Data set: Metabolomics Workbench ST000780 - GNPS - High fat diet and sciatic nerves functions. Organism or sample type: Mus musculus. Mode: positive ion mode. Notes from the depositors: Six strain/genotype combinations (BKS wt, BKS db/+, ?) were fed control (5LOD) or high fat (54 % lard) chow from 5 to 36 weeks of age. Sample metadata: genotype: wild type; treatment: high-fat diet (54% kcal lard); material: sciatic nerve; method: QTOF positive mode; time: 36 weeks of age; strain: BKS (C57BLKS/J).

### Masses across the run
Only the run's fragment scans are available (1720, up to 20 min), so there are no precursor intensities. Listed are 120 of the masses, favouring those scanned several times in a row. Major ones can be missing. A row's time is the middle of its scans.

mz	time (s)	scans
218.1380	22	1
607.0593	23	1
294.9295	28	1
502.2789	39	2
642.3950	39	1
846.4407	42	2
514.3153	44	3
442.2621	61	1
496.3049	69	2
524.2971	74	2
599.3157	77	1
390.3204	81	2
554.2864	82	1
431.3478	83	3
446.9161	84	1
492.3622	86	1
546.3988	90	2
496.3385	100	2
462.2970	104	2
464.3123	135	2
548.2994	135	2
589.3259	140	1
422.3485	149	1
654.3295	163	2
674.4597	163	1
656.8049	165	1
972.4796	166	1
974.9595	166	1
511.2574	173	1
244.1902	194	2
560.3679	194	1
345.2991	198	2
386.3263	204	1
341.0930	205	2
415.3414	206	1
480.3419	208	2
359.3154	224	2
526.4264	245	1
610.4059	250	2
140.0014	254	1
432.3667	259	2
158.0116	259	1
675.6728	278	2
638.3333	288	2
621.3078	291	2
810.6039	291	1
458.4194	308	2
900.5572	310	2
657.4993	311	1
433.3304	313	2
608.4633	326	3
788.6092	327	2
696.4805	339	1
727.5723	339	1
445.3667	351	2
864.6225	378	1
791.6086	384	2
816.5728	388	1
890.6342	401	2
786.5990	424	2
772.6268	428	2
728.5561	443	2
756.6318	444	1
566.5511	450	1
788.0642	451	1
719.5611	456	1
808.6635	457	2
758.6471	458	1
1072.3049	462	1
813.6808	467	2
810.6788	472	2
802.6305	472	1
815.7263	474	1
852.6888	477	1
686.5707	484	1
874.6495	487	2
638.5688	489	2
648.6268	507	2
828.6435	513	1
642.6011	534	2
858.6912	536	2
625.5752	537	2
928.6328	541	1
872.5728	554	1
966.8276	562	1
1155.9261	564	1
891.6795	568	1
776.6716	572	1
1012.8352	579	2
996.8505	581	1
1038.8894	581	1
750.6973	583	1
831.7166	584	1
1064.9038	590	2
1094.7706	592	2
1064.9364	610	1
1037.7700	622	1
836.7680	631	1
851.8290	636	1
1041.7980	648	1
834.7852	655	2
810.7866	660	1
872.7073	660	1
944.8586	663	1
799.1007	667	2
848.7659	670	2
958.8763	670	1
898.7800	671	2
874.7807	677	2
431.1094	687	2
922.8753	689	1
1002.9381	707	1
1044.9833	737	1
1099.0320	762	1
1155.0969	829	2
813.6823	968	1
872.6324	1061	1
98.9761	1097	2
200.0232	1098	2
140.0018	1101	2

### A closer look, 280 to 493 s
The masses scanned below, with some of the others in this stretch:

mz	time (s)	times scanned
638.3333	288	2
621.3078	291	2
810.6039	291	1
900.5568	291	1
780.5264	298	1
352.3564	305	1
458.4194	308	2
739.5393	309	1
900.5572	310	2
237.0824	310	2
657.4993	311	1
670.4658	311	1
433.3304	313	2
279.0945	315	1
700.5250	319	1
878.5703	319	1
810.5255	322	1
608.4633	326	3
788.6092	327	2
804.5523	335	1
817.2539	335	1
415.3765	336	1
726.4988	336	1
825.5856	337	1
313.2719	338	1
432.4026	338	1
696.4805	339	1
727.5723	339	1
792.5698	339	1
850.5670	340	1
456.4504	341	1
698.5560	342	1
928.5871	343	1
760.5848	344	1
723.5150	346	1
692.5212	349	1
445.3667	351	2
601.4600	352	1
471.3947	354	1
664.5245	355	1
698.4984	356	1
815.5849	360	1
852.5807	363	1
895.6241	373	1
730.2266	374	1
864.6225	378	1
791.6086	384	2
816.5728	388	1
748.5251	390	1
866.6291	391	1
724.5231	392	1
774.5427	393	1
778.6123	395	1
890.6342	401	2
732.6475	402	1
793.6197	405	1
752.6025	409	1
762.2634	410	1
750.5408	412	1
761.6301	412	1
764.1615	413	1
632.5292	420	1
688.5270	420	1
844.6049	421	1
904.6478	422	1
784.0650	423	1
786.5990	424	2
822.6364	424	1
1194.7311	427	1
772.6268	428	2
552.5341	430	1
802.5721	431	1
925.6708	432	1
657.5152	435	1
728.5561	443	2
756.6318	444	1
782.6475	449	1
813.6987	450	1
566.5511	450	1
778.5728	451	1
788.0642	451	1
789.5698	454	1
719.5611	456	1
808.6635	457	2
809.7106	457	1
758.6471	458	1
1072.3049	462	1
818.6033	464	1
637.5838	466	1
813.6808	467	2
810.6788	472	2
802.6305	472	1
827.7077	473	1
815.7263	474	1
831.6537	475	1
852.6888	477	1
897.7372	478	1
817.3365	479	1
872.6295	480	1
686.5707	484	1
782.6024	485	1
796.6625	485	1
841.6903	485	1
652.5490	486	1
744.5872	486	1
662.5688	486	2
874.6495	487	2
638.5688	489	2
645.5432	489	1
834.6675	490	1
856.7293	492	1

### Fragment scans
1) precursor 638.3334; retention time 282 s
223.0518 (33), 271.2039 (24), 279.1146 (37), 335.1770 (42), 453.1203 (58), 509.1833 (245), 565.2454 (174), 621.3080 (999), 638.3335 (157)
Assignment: Best ion formula, uncertain: C33H54NO7P2+. This ion alone may not settle the call.

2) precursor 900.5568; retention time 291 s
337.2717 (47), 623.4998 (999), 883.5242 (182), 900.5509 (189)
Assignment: Ion C47H83NO13P+, likely [M+NH4]+ of C47H79O13P; structure open. Estimated probability 0.97. Likely class: Glycerophospholipids.

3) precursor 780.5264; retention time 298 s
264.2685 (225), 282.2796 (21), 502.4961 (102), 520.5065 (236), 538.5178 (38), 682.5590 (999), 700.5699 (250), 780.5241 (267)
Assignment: Composition C40H78NO11S+; not identified further. Estimated probability 0.97. Likely class: Sphingolipids.
Assigned peaks: 780.5241 = C40H78NO11S+ (precursor); 700.5699 = C40H78NO8+ loss of SO3; 682.5590 = C40H76NO7+ loss of H2O4S; 264.2685 = C18H34N+

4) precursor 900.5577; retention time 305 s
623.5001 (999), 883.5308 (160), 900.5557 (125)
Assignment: Ion C47H83NO13P+, likely [M+NH4]+ of C47H79O13P; structure open. Estimated probability 0.90. Likely class: Glycerophospholipids.
Assigned peaks: 900.5557 = C47H83NO13P+ (precursor); 883.5308 = C47H80O13P+ loss of NH3

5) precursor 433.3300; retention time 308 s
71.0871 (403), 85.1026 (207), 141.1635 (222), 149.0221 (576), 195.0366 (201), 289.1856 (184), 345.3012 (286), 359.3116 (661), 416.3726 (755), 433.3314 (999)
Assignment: Composition C27H45O4+; not identified further. This scan alone may not settle the call.

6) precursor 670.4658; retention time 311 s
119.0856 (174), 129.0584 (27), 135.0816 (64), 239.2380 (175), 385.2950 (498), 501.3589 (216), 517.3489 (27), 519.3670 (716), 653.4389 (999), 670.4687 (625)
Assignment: Best ion formula, uncertain: C40H64NO7+. Estimated probability 0.62.
Assigned peaks: 670.4687 = C40H64NO7+ (precursor); 653.4389 = C40H61O7+ loss of NH3; 519.3670 = C31H51O6+; 501.3589 = C31H49O5+; 385.2950 = C22H41O5+; 239.2380 = C16H31O+; 135.0816 = C9H11O+; 119.0856 = C9H11+

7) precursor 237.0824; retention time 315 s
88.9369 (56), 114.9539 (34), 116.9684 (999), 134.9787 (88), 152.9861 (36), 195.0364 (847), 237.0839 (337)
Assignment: Reads as inorganic or metal-containing ion. Estimated probability 0.93.

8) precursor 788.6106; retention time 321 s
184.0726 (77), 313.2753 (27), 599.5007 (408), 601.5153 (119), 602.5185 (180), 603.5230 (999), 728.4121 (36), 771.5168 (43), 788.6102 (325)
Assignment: Best ion formula, uncertain: C44H87NO8P+. This scan alone may not settle the call.

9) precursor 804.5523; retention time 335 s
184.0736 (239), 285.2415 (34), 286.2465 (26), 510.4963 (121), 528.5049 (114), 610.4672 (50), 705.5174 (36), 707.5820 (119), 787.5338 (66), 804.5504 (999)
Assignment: Level 3: PC 38:7 | C46H78NO8P | [M+H]+.
Assigned peaks: 804.5504 = C46H79NO8P+ (precursor); 787.5338 = C46H76O8P+ loss of NH3; 285.2415 = C17H33O3+; 184.0736 = C5H15NO4P+

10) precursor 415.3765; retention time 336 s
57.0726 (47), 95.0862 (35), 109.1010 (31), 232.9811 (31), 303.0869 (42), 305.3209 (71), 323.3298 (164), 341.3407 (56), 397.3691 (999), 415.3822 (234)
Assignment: Tentatively the lipid MG 22:0 (C25H50O4, [M+H]+). Estimated probability 0.63.
Assigned peaks: 415.3822 = C25H51O4+ (precursor); 397.3691 = C25H49O3+ loss of H2O; 341.3407 = C22H45O2+ loss of C3H6O2; 323.3298 = C22H43O+ loss of C3H8O3; 305.3209 = C22H41+

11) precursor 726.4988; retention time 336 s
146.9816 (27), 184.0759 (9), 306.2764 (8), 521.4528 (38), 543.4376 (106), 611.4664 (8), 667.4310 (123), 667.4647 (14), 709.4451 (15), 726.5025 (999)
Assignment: Lipid PC 30:1 (C38H74NO8P, [M+Na]+); chains and positions are not fixed. Estimated probability 0.96.
Assigned peaks: 726.5025 = C38H74NNaO8P+ (precursor); 667.4310 = C35H65NaO8P+ loss of C3H9N; 543.4376 = C33H60NaO4+; 306.2764 = C18H37NNaO+; 184.0759 = C12H10NO+; 146.9816 = C2H5NaO4P+

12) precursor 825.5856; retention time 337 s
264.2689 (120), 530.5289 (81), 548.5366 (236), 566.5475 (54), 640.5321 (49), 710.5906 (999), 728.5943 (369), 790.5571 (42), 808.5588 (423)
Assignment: Composition C42H85N2O11S+; not identified further. Estimated probability 0.92. Likely class: Sphingolipids.
Assigned peaks: 808.5588 = C42H82NO11S+ loss of NH3; 530.5289 = C36H68NO+; 264.2689 = C18H34N+

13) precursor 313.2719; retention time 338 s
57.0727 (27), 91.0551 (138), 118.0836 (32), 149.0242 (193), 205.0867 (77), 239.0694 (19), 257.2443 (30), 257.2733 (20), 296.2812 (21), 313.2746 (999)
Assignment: Fragments with one fitting formula: 91.0551 C7H7+. Often a marker: 91.0551 (benzyl or tropylium); isomers are possible.

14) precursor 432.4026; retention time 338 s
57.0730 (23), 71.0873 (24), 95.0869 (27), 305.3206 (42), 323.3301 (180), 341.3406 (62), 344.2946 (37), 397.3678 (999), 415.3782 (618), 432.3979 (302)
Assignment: Appears at about the same time as scan 10, and together they fit one molecule, C25H50O4, as [M+H]+ there and [M+NH4]+ here. Tentatively the lipid MG 22:0 (C25H50O4, [M+NH4]+). Estimated probability 0.66.
Assigned peaks: 415.3782 = C25H51O4+ loss of NH3; 397.3678 = C25H49O3+ loss of H2O + NH3; 341.3406 = C22H45O2+ loss of C3H9NO2; 323.3301 = C22H43O+; 305.3206 = C22H41+

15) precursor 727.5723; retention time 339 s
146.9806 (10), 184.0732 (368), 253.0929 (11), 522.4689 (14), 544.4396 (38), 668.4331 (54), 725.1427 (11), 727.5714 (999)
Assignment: Ion C41H80N2O6P+, likely [M+H]+ of C41H79N2O6P; structure open. Estimated probability 0.80.
Assigned peaks: 727.5714 = C41H80N2O6P+ (precursor); 184.0732 = C5H15NO4P+

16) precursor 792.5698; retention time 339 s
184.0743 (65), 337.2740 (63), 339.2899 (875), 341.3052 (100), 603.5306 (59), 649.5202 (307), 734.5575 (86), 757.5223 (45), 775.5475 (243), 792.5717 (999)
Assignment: Best ion formula, uncertain: C42H83NO10P+.
Assigned peaks: 792.5717 = C42H83NO10P+ (precursor); 775.5475 = C42H80O10P+ loss of NH3; 649.5202 = C36H74O7P+; 341.3052 = C21H41O3+; 339.2899 = C21H39O3+; 337.2740 = C21H37O3+; 184.0743 = C5H15NO4P+

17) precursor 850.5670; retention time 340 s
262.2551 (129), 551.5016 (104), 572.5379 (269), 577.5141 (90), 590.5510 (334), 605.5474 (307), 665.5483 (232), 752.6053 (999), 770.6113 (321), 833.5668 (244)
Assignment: Tentatively the lipid SHexCer 38:2;O3 (C44H83NO12S, [M+H]+). Estimated probability 0.61.
Assigned peaks: 833.5668 = C44H83NO11S+•; 770.6113 = C44H84NO9+ loss of SO3; 752.6053 = C44H82NO8+ loss of H2O4S; 590.5510 = C38H72NO3+; 551.5016 = C35H67O4+; 262.2551 = C18H32N+

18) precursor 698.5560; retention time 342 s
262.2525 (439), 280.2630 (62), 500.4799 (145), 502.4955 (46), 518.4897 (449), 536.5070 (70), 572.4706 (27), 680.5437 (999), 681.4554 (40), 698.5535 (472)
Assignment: Tentatively the lipid HexCer 34:2;O2 (C40H75NO8, [M+H]+). Estimated probability 0.52.
Assigned peaks: 698.5535 = C40H76NO8+ (precursor); 680.5437 = C40H74NO7+ loss of H2O; 536.5070 = C34H66NO3+; 280.2630 = C18H34NO+; 262.2525 = C18H32N+

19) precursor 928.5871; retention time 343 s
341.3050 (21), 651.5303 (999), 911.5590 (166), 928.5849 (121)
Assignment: Tentatively the lipid PI 40:6 (C49H83O13P, [M+NH4]+). Estimated probability 0.58.

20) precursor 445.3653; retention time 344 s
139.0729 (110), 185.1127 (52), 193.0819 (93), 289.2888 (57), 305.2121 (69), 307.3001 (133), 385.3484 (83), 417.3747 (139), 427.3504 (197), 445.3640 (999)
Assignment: No annotation.

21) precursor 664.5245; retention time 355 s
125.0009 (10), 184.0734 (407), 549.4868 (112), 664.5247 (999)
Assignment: Ion C36H75NO7P+, likely [M+H]+ of C36H74NO7P; structure open. Estimated probability 0.97. Likely class: Glycerophospholipids.
Assigned peaks: 664.5247 = C36H75NO7P+ (precursor); 549.4868 = C35H65O4+; 184.0734 = C5H15NO4P+

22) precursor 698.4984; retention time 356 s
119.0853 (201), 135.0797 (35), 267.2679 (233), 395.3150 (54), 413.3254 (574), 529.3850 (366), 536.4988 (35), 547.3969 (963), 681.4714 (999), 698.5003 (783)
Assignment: Best ion formula, uncertain: C42H68NO7+. Estimated probability 0.64.
Structure candidates for C42H64O7 [M+NH4]+, most likely first: CCCCCCCCCCCCCCCCCC(=O)OCC(O)C1OC(c2ccc(C)c(C)c2)OC2COC(c3ccc(C)c(C)c3)OC21 0.23; other 0.77
Assigned peaks: 698.5003 = C42H68NO7+ (precursor); 681.4714 = C42H65O7+ loss of NH3; 413.3254 = C24H45O5+; 395.3150 = C24H43O4+; 267.2679 = C18H35O+; 119.0853 = C9H11+

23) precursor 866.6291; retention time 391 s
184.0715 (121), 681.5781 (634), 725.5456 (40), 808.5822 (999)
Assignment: Best ion formula, uncertain: C46H90NO11S+. What was isolated is the M+2 isotope of that ion.

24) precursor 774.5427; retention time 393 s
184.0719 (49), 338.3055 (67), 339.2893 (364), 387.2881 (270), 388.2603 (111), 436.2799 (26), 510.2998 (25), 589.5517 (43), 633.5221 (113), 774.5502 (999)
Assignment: Composition C45H77NO7P+; not identified further. Estimated probability 0.92. Likely class: Glycerophospholipids. This scan alone may not settle the call.
Assigned peaks: 774.5502 = C45H77NO7P+ (precursor); 510.2998 = C27H45NO6P+; 388.2603 = C20H39NO4P+; 387.2881 = C25H39O3+; 339.2893 = C21H39O3+; 338.3055 = C21H40NO2+

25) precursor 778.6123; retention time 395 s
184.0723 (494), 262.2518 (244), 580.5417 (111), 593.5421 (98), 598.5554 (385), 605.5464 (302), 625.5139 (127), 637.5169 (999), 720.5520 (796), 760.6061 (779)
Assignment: Mass differences fit H2O to 760.6061, C6H12O6 to 598.5554.

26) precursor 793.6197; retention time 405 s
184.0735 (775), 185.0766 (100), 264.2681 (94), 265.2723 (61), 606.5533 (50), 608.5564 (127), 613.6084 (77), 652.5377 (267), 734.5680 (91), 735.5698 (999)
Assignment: Tentatively the lipid SM 41:5;O2 (C46H85N2O6P, [M+H]+). Estimated probability 0.64.
Assigned peaks: 735.5698 = C44H80O6P+ loss of C2H6N2; 264.2681 = C18H34N+; 184.0735 = C5H15NO4P+

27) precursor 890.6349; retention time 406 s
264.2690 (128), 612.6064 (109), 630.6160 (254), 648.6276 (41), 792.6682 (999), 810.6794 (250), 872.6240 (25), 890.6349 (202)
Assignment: Composition C48H92NO11S+; not identified further.

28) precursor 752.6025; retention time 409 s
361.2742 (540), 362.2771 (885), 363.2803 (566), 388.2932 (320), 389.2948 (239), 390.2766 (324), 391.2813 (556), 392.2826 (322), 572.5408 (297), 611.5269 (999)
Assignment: Ion C44H82NO8+, likely [M+H]+ of C44H81NO8; structure open. Estimated probability 0.89. Likely class: Sphingolipids.
Assigned peaks: 611.5269 = C37H71O6+; 572.5408 = C38H70NO2+; 392.2826 = C23H38NO4+; 390.2766 = C24H38O4+•; 389.2948 = C24H39NO3+•; 361.2742 = C23H37O3+

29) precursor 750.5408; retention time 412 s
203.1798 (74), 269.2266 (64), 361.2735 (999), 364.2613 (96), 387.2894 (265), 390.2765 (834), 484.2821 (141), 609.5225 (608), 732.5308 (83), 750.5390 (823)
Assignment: C43H76NO7P, [M+H]+: PE O-38:6 or an isomer (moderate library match). Only the total of carbons and double bonds is known. Compound class: ether phosphatidylethanolamine.
Assigned peaks: 750.5390 = C43H77NO7P+ (precursor); 732.5308 = C43H75NO6P+ loss of H2O; 484.2821 = C25H43NO6P+; 390.2765 = C20H41NO4P+; 387.2894 = C25H39O3+; 364.2613 = C18H39NO4P+; 361.2735 = C23H37O3+; 269.2266 = C20H29+; 203.1798 = C15H23+

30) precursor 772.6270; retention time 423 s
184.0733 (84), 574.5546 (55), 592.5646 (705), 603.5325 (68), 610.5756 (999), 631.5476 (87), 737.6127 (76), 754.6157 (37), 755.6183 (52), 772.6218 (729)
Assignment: Mass differences fit C6H10O5 to 610.5756, C6H12O6 to 592.5646.

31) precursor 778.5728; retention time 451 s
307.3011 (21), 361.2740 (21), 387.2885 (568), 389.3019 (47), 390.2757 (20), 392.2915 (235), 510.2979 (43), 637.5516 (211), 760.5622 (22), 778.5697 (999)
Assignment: Level 3: C45H80NO7P | [M+H]+ | PE O-40:6 or isomer. Belongs to ether phosphatidylethanolamine.
Assigned peaks: 778.5697 = C45H81NO7P+ (precursor); 392.2915 = C20H43NO4P+; 387.2885 = C25H39O3+

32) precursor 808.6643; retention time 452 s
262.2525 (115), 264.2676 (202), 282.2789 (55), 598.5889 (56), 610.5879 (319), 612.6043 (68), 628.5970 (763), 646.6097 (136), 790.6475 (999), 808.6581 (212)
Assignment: Composition C48H90NO8+; not identified further. Estimated probability 1.00. Likely class: Sphingolipids.
Assigned peaks: 646.6097 = C46H78O+•; 628.5970 = C46H76+•; 282.2789 = C18H36NO+; 264.2676 = C18H34N+; 262.2525 = C18H32N+

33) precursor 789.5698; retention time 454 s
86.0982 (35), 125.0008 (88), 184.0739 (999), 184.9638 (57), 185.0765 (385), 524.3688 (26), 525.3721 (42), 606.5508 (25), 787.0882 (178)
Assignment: Best ion formula, uncertain: C42H82N2O9P+. Estimated probability 0.82.
Assigned peaks: 525.3721 = C30H54O5P+; 184.0739 = C5H15NO4P+; 125.0008 = C2H6O4P+

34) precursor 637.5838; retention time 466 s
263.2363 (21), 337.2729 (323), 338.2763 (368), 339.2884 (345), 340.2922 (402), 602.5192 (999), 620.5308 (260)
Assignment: Best ion formula, uncertain: C39H77N2O4+. Much of the strong signal is not assigned to this ion.

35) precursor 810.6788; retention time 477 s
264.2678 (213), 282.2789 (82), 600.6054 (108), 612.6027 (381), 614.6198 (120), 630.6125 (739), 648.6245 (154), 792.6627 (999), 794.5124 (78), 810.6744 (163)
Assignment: Best ion formula, uncertain: C48H92NO8+. This ion alone may not settle the call.

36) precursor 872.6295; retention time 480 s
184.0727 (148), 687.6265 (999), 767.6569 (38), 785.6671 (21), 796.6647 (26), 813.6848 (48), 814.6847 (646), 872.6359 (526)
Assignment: Ion C48H91NO10P+, likely [M+H]+ of C48H90NO10P; structure open. Estimated probability 1.00. Likely class: Glycerophospholipids.
Assigned peaks: 872.6359 = C48H91NO10P+ (precursor); 687.6265 = C45H83O4+; 184.0727 = C5H15NO4P+

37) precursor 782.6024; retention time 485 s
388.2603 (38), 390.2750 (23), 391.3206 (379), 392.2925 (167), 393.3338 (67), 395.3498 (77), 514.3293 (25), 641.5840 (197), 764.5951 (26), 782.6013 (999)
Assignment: Level 3: C45H84NO7P | [M+H]+ | PE O-40:4 or isomer. (ether phosphatidylethanolamine).
Assigned peaks: 782.6013 = C45H85NO7P+ (precursor); 392.2925 = C20H43NO4P+; 391.3206 = C25H43O3+

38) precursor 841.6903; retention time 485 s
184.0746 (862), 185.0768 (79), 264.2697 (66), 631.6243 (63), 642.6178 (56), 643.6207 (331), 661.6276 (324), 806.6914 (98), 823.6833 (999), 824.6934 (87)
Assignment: Mass differences fit H2O to 823.6833, C6H12O6 to 661.6276.

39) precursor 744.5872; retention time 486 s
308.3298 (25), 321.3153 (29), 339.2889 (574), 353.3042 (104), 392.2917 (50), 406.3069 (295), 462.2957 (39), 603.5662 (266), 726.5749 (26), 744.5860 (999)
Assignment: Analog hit: PE O-40:2 | [M+H]+ | delta -42.0470 | -C3H6. Likely C42H82NO7P, observed as [M+H]+. Reads as C3H6 fewer (shorter chain). Treat the relationship as a lead only.
Assigned peaks: 744.5860 = C42H83NO7P+ (precursor); 406.3069 = C21H45NO4P+; 392.2917 = C20H43NO4P+; 353.3042 = C22H41O3+; 339.2889 = C21H39O3+

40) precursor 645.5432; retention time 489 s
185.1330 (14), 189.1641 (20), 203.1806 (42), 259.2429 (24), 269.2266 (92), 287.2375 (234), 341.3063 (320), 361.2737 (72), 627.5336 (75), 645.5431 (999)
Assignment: Composition C41H73O5+; not identified further. Estimated probability 0.99. Likely class: Glycerolipids.
Assigned peaks: 645.5431 = C41H73O5+ (precursor); 627.5336 = C41H71O4+ loss of H2O; 361.2737 = C23H37O3+; 341.3063 = C21H41O3+; 287.2375 = C20H31O+; 269.2266 = C20H29+; 259.2429 = C19H31+; 203.1806 = C15H23+; 189.1641 = C14H21+; 185.1330 = C14H17+

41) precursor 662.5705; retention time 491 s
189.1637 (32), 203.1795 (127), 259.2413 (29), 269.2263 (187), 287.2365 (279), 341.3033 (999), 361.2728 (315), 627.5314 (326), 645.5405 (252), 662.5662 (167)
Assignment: [M+NH4]+ of DG 18:0_20:4, C41H72O5 (rule-based lipid annotation).
Assigned peaks: 662.5662 = C41H76NO5+ (precursor); 361.2728 = C23H37O3+; 287.2365 = C20H31O+; 269.2263 = C20H29+; 203.1795 = C15H23+

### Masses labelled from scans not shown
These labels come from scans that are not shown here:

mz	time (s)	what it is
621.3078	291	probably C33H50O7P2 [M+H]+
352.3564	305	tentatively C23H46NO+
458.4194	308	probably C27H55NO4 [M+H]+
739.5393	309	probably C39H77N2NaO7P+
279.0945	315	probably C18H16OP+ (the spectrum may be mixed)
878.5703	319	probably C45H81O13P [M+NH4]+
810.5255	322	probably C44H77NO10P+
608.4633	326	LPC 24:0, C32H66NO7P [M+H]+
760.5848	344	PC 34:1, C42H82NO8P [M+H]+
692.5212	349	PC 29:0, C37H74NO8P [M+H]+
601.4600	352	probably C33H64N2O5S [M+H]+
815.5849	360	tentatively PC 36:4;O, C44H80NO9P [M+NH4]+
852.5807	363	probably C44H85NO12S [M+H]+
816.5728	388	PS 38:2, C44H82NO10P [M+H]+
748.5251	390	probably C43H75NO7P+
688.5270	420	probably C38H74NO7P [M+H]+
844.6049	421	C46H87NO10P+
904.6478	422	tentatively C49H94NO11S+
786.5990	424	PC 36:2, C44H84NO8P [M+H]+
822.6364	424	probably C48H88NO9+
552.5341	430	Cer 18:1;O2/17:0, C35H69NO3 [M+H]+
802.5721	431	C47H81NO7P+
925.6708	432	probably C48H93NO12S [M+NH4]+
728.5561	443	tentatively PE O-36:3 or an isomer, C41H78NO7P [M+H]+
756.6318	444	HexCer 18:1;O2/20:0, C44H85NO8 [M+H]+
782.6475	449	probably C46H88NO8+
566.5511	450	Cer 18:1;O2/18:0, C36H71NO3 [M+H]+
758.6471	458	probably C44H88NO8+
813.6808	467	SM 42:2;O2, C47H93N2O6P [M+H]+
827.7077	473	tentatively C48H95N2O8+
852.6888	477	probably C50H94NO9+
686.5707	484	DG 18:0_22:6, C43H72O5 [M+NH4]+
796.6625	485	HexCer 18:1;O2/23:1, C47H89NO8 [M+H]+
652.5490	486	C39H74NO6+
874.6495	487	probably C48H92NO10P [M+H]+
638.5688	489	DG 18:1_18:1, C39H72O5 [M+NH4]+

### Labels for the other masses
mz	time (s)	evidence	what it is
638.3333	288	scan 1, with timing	probably [M+NH4]+ of the molecule that gives 621.3078 (C33H50O7P2)
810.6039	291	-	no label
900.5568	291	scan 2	probably C47H79O13P [M+NH4]+
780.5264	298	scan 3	C40H78NO11S+
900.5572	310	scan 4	probably C47H79O13P [M+NH4]+
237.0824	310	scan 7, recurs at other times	probably an inorganic or metal-containing ion (perhaps background, or a peak's tail)
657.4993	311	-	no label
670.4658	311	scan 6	tentatively C40H64NO7+
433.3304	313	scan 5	probably C27H45O4+
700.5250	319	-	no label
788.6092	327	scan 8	tentatively C44H87NO8P+
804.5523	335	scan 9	PC 38:7, C46H78NO8P [M+H]+
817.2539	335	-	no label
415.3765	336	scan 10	tentatively MG 22:0, C25H50O4 [M+H]+
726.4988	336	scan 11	PC 30:1, C38H74NO8P [M+Na]+
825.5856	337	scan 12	C42H85N2O11S+
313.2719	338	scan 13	no label
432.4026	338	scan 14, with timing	probably [M+NH4]+ of the molecule that gives 415.3765 (tentatively MG 22:0)
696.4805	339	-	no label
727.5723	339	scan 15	probably C41H79N2O6P [M+H]+
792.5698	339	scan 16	tentatively C42H83NO10P+
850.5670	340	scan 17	tentatively SHexCer 38:2;O3, C44H83NO12S [M+H]+
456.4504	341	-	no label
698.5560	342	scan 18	tentatively HexCer 34:2;O2, C40H75NO8 [M+H]+
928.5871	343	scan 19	tentatively PI 40:6, C49H83O13P [M+NH4]+
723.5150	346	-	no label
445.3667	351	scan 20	no label
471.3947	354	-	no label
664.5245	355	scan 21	probably C36H74NO7P [M+H]+
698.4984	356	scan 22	tentatively C42H68NO7+
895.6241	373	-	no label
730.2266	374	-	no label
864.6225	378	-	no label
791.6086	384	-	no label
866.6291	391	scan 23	perhaps an isotope peak of C46H90NO11S+
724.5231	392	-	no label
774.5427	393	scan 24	probably C45H77NO7P+
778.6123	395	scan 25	no label
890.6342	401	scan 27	probably C48H92NO11S+
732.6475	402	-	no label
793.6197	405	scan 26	tentatively SM 41:5;O2, C46H85N2O6P [M+H]+
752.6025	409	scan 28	probably C44H81NO8 [M+H]+
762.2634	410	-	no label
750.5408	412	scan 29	tentatively PE O-38:6 or an isomer, C43H76NO7P [M+H]+
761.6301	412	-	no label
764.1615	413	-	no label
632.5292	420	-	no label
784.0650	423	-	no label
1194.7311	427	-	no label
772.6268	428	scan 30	no label
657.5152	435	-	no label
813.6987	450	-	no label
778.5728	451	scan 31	tentatively PE O-40:6 or an isomer, C45H80NO7P [M+H]+
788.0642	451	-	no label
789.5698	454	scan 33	tentatively C42H82N2O9P+
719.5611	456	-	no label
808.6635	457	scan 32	C48H90NO8+
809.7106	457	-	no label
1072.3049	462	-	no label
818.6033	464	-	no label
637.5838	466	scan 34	tentatively C39H77N2O4+ (the spectrum may be mixed)
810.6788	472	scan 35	tentatively C48H92NO8+
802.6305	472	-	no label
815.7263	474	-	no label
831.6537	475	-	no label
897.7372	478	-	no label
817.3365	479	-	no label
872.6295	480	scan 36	probably C48H90NO10P [M+H]+
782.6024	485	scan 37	tentatively PE O-40:4 or an isomer, C45H84NO7P [M+H]+
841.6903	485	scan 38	no label
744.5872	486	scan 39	probably C42H82NO7P [M+H]+
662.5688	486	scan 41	DG 18:0_20:4, C41H72O5 [M+NH4]+
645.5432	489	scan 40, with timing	probably [M+H]+ of the molecule that gives 662.5688 (DG 18:0_20:4)
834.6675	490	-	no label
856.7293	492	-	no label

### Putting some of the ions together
- At 291 s, 2 masses probably come from one molecule, C33H50O7P2: 621.3078 [M+H]+ and 638.3333 [M+NH4]+.
- At 336 s, 2 masses probably come from one molecule, tentatively MG 22:0 (C25H50O4): 415.3765 [M+H]+ and 432.4026 [M+NH4]+.
- At 486 s, 2 masses probably come from one molecule, DG 18:0_20:4 (C41H72O5): 662.5688 [M+NH4]+ and 645.5432 [M+H]+.